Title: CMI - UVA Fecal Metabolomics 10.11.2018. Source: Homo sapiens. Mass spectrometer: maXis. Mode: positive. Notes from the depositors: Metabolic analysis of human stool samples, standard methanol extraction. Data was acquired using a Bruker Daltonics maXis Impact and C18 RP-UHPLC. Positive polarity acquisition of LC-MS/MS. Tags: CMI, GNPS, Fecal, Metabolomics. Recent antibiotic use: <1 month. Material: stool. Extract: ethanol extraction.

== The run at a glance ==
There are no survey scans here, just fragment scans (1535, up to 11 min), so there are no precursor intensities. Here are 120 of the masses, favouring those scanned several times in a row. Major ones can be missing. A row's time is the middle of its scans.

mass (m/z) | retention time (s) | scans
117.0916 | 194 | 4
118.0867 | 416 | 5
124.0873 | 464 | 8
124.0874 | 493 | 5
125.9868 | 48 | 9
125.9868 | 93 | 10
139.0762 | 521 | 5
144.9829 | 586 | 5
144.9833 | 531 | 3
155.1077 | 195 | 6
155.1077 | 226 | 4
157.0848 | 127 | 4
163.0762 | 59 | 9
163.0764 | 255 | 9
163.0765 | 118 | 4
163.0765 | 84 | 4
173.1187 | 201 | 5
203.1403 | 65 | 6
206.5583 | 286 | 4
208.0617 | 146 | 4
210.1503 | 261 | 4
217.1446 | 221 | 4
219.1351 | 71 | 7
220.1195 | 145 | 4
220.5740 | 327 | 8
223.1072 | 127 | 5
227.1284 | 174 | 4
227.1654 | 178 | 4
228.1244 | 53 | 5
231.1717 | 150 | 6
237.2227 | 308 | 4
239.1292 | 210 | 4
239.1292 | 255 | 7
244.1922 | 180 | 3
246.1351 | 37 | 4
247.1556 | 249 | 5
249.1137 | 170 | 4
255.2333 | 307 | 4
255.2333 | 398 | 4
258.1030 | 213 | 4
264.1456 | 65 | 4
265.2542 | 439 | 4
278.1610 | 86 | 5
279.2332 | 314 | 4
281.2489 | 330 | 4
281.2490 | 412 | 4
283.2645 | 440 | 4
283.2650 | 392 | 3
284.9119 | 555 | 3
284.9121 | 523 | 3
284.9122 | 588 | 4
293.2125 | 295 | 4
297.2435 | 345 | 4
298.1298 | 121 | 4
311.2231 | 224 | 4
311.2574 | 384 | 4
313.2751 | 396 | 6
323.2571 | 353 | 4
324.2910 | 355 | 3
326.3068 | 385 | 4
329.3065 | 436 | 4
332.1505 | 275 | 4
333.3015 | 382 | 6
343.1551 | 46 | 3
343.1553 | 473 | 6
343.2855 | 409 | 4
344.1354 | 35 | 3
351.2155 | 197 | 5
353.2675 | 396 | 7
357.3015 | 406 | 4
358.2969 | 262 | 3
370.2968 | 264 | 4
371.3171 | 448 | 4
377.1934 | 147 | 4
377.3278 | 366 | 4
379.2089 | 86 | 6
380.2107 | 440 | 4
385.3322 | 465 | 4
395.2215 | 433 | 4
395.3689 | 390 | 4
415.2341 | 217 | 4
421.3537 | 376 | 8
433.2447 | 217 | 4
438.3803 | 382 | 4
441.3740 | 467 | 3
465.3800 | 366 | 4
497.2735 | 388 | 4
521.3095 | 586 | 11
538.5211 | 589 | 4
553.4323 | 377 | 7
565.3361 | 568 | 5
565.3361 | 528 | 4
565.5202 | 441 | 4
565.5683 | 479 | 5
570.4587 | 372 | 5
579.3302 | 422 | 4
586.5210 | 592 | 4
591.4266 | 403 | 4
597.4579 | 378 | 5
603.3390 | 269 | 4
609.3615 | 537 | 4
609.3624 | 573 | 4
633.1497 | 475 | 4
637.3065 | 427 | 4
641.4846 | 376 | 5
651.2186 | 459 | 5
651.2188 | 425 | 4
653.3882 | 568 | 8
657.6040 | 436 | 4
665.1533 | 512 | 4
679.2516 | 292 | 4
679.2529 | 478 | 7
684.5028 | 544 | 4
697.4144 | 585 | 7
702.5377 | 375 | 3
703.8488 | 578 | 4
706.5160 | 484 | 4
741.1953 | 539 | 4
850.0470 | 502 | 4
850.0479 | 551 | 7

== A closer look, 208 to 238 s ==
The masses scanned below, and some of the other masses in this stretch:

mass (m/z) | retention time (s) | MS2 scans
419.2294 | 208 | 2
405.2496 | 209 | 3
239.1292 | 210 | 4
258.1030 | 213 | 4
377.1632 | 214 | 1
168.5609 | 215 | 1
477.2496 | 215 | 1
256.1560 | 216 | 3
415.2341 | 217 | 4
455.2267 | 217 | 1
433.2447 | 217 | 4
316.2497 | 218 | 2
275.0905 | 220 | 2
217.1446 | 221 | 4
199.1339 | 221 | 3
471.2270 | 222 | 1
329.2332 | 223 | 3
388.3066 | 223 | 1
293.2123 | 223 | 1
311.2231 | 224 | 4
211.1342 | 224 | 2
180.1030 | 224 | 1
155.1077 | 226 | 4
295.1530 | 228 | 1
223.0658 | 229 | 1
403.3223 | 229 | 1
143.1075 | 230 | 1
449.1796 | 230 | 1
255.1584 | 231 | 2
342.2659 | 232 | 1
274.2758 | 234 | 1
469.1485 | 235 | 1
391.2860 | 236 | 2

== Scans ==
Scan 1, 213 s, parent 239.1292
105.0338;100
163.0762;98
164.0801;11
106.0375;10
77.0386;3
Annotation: Likely formula C13H18O4 ([M+H]+, ion C13H19O4+). Estimated probability 0.97. Likely class: Benzene and substituted derivatives.
Fragment ions: 163.0762 C10H11O2+; 105.0338 C7H5O+

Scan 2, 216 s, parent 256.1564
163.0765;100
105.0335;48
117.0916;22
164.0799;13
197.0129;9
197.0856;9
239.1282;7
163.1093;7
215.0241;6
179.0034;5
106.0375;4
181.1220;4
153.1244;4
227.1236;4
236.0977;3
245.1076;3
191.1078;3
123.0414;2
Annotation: Likely formula C13H18O4 ([M+NH4]+, ion C13H22NO4+). Estimated probability 0.97. Likely class: Benzene and substituted derivatives.
Possible structures for C13H18O4 [M+NH4]+ (probability): 1-(2-hydroxypropoxy)propan-2-yl benzoate, CC(O)COCC(C)OC(=O)c1ccccc1: 28%; 1-(1-hydroxypropan-2-yloxy)propan-2-yl benzoate, CC(CO)OCC(C)OC(=O)c1ccccc1: 9%; 2-(2-hydroxypropoxy)propyl benzoate, CC(O)COC(C)COC(=O)c1ccccc1: 7%; 2-(1-hydroxypropan-2-yloxy)propyl benzoate, CC(CO)OC(C)COC(=O)c1ccccc1: 3%; other: 53%
Fragment ions: 239.1282 C13H19O4+; 181.1220 C11H17O2+; 163.0765 C10H11O2+; 117.0916 C6H13O2+; 105.0335 C7H5O+

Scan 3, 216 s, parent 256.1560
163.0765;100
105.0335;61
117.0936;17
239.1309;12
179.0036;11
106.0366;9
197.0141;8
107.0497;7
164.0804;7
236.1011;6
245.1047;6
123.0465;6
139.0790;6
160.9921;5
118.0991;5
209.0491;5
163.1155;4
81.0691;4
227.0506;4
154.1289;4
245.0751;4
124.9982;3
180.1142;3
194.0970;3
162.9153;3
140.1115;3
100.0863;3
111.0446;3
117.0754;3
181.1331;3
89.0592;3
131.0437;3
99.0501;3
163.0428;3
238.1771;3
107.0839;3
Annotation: Likely formula C13H18O4 ([M+NH4]+, ion C13H22NO4+). Estimated probability 0.95. Likely class: Benzene and substituted derivatives.
Possible structures for C13H18O4 [M+NH4]+ (probability): 1-(2-hydroxypropoxy)propan-2-yl benzoate, CC(O)COCC(C)OC(=O)c1ccccc1: 28%; 1-(1-hydroxypropan-2-yloxy)propan-2-yl benzoate, CC(CO)OCC(C)OC(=O)c1ccccc1: 9%; 2-(2-hydroxypropoxy)propyl benzoate, CC(O)COC(C)COC(=O)c1ccccc1: 7%; 2-(1-hydroxypropan-2-yloxy)propyl benzoate, CC(CO)OC(C)COC(=O)c1ccccc1: 3%; other: 53%
Fragment ions: 163.0765 C10H11O2+; 107.0497 C7H7O+; 105.0335 C7H5O+

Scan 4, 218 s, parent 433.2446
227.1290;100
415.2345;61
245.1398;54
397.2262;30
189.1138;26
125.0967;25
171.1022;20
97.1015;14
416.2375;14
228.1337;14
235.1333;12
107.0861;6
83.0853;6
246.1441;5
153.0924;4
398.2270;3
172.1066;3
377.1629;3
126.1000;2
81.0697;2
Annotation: Tentative composition C21H37O9+.
Fragment ions: 415.2345 C21H35O8+; 245.1398 C12H21O5+; 235.1333 C14H19O3+; 227.1290 C12H19O4+; 189.1138 C9H17O4+; 171.1022 C9H15O3+; 125.0967 C8H13O+; 107.0861 C8H11+; 97.1015 C7H13+; 83.0853 C6H11+

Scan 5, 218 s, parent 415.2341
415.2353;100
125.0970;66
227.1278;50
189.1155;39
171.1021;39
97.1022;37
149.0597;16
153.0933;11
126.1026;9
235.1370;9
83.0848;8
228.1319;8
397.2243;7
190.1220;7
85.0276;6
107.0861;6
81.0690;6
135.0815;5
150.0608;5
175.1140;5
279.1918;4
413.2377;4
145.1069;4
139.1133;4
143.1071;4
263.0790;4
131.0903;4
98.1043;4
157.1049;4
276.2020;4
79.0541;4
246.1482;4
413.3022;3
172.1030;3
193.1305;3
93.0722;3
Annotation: Composition C21H35O8+; not identified further. Estimated probability 0.96.
Fragment ions: 415.2353 precursor; 397.2243 C21H33O7+; 227.1278 C12H19O4+; 171.1021 C9H15O3+; 149.0597 C9H9O2+; 143.1071 C8H15O2+; 135.0815 C9H11O+; 125.0970 C8H13O+; 107.0861 C8H11+; 97.1022 C7H13+; 79.0541 C6H7+

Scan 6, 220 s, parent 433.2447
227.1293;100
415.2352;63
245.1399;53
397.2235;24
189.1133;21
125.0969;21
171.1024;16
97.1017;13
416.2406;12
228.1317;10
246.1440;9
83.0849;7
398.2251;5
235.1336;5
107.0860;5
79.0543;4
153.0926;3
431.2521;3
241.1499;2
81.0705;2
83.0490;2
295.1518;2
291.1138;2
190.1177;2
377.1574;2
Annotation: Tentative composition C21H37O9+.
Fragment ions: 415.2352 C21H35O8+; 397.2235 C21H33O7+; 245.1399 C12H21O5+; 235.1336 C14H19O3+; 227.1293 C12H19O4+; 189.1133 C9H17O4+; 171.1024 C9H15O3+; 125.0969 C8H13O+; 107.0860 C8H11+; 97.1017 C7H13+; 83.0849 C6H11+

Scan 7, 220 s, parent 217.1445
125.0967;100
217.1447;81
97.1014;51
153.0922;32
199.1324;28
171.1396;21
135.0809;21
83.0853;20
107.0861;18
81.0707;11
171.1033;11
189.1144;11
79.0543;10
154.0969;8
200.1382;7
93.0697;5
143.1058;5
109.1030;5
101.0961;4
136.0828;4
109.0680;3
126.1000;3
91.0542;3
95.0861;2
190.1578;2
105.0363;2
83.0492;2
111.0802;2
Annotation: Composition C11H21O4+; not identified further. Estimated probability 1.00.
Fragment ions: 217.1447 precursor; 153.0922 C9H13O2+; 135.0809 C9H11O+; 125.0967 C8H13O+; 107.0861 C8H11+; 101.0961 C6H13O+; 97.1014 C7H13+; 93.0697 C7H9+; 83.0853 C6H11+; 81.0707 C6H9+; 79.0543 C6H7+

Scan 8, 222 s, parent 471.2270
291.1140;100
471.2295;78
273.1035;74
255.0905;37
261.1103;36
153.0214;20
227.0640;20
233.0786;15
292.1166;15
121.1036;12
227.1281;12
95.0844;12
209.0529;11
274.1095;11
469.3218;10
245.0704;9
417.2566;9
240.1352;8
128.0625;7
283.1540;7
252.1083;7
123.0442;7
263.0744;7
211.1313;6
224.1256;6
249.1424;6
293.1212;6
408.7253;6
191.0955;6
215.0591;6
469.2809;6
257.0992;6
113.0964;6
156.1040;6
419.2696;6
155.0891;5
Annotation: Low-mass fragments fit 123.0442 C7H7O2+, 113.0964 C7H13O+.

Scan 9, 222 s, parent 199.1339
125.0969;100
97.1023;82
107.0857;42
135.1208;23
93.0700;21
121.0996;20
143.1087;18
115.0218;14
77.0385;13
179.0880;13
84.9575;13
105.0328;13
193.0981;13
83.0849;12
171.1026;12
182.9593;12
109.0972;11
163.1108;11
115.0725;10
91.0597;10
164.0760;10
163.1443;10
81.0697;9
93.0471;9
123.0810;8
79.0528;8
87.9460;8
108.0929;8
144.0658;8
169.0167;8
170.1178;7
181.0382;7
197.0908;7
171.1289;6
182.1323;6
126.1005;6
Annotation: Composition C11H19O3+; not identified further. Estimated probability 0.99.
Fragment ions: 171.1026 C9H15O3+; 125.0969 C8H13O+; 123.0810 C8H11O+; 107.0857 C8H11+; 97.1023 C7H13+; 93.0700 C7H9+; 83.0849 C6H11+; 81.0697 C6H9+; 77.0385 C6H5+

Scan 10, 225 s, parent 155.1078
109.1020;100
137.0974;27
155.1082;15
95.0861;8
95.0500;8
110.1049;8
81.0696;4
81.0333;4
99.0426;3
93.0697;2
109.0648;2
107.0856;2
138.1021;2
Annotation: Composition C9H15O2+; not identified further. Estimated probability 1.00.
Fragment ions: 155.1082 precursor; 137.0974 C9H13O+; 109.1020 C8H13+; 95.0861 C7H11+; 95.0500 C6H7O+; 81.0696 C6H9+

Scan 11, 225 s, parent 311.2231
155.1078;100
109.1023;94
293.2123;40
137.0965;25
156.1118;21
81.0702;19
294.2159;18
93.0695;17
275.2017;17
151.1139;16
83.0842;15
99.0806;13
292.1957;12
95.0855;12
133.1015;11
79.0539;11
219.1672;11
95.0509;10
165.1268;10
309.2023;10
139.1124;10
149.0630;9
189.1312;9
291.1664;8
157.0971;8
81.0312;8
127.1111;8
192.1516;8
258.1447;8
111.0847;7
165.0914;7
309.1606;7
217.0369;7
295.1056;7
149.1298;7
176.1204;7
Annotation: Composition C18H31O4+; not identified further. Estimated probability 0.98.
Fragment ions: 293.2123 C18H29O3+; 275.2017 C18H27O2+; 165.0914 C10H13O2+; 155.1078 C9H15O2+; 139.1124 C9H15O+; 137.0965 C9H13O+; 133.1015 C10H13+; 109.1023 C8H13+; 99.0806 C6H11O+; 95.0855 C7H11+; 93.0695 C7H9+; 81.0702 C6H9+; 79.0539 C6H7+

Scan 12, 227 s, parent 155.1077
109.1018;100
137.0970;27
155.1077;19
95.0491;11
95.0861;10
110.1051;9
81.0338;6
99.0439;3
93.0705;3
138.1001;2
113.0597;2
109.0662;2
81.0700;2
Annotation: Composition C9H15O2+; not identified further. Estimated probability 1.00.
Fragment ions: 155.1077 precursor; 137.0970 C9H13O+; 109.1018 C8H13+; 95.0861 C7H11+; 95.0491 C6H7O+; 81.0338 C5H5O+

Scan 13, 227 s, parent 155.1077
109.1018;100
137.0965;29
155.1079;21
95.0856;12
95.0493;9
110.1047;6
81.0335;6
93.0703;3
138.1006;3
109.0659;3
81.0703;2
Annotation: Composition C9H15O2+; not identified further. Estimated probability 1.00.
Fragment ions: 155.1079 precursor; 137.0965 C9H13O+; 109.1018 C8H13+; 95.0856 C7H11+; 95.0493 C6H7O+; 81.0335 C5H5O+

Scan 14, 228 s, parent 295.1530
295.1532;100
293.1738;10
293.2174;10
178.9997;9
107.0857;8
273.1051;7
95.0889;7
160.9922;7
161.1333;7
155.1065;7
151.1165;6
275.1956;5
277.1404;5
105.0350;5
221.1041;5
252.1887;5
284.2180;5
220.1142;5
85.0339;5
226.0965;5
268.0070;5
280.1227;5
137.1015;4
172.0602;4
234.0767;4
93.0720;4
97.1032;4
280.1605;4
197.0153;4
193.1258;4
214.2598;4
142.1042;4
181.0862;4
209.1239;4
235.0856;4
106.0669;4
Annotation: Composition C14H24NaO5+; not identified further. Another ion of the same compound would help confirm this.

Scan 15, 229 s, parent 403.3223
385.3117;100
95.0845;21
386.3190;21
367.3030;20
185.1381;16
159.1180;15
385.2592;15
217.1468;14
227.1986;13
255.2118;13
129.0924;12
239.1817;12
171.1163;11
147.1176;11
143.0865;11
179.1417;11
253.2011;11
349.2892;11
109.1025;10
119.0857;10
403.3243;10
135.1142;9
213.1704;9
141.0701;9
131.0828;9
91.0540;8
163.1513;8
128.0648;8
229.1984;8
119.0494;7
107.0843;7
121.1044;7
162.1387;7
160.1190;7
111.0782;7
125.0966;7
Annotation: Composition C26H43O3+; not identified further. Estimated probability 0.99.
Fragment ions: 403.3243 precursor; 386.3190 C26H42O2+•; 385.3117 C26H41O2+; 349.2892 C26H37+; 255.2118 C19H27+; 159.1180 C12H15+; 147.1176 C11H15+; 143.0865 C11H11+; 141.0701 C11H9+; 129.0924 C7H13O2+; 125.0966 C8H13O+; 119.0857 C9H11+; 119.0494 C8H7O+; 109.1025 C8H13+; 91.0540 C7H7+

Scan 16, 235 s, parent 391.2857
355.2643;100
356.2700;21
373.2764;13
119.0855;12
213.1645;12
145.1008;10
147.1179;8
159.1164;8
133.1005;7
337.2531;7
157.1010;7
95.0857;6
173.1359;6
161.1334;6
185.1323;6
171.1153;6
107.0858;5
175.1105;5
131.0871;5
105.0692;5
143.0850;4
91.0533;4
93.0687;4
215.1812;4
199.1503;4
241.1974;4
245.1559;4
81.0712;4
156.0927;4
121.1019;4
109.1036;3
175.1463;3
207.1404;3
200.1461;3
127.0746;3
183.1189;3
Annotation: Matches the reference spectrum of cholic acid. Formula C24H40O5, ion [M+H-H2O]+, structure CC(CCC(=O)O)C1CCC2C3C(O)CC4CC(O)CCC4(C)C3CC(O)C12C. The spectrum does not separate it from 1beta,3alpha,7alpha-Trihydroxy-5beta-cholan-24-oic Acid (CC(CCC(=O)O)C1CCC2C3C(O)CC4CC(O)CC(O)C4(C)C3CCC12C).
Fragment ions: 373.2764 C24H37O3+; 355.2643 C24H35O2+; 337.2531 C24H33O+; 215.1812 C16H23+; 213.1645 C16H21+; 185.1323 C14H17+; 161.1334 C12H17+; 157.1010 C12H13+; 147.1179 C11H15+; 145.1008 C11H13+; 121.1019 C9H13+; 119.0855 C9H11+; 107.0858 C8H11+; 95.0857 C7H11+; 81.0712 C6H9+

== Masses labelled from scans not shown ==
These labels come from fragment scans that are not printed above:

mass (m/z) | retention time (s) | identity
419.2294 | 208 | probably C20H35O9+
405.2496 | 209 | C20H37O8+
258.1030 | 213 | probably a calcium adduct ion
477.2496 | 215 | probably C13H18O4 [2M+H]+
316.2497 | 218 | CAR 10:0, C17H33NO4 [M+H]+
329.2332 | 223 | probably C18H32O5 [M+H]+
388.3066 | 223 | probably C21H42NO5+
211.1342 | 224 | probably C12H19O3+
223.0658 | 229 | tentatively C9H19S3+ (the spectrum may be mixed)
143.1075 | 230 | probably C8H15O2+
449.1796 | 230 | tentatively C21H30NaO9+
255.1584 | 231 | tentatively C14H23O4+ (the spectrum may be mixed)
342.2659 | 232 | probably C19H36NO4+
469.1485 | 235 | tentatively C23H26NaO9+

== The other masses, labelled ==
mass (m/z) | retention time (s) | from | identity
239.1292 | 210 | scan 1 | probably C13H18O4 [M+H]+
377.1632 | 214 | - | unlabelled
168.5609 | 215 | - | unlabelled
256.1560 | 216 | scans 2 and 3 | probably C13H18O4 [M+NH4]+
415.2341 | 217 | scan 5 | C21H35O8+
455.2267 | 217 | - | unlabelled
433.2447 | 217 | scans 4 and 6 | tentatively C21H37O9+
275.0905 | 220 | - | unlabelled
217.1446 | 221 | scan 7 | C11H21O4+
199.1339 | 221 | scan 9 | C11H19O3+
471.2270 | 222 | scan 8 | unlabelled
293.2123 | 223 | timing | probably [M+H-2H2O]+ of the molecule that gives 329.2332 (C18H32O5)
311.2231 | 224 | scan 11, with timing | probably [M+H-H2O]+ of the molecule that gives 329.2332 (C18H32O5)
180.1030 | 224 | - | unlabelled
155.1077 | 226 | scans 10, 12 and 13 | C9H15O2+
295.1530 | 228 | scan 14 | probably C14H24NaO5+
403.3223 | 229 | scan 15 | C26H43O3+
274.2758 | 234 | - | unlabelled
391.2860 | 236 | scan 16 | putatively cholic acid or an isomer, C24H40O5 [M+H-H2O]+

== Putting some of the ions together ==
- At 223 s, 3 masses probably come from one molecule, C18H32O5: 329.2332 [M+H]+, 311.2231 [M+H-H2O]+ and 293.2123 [M+H-2H2O]+.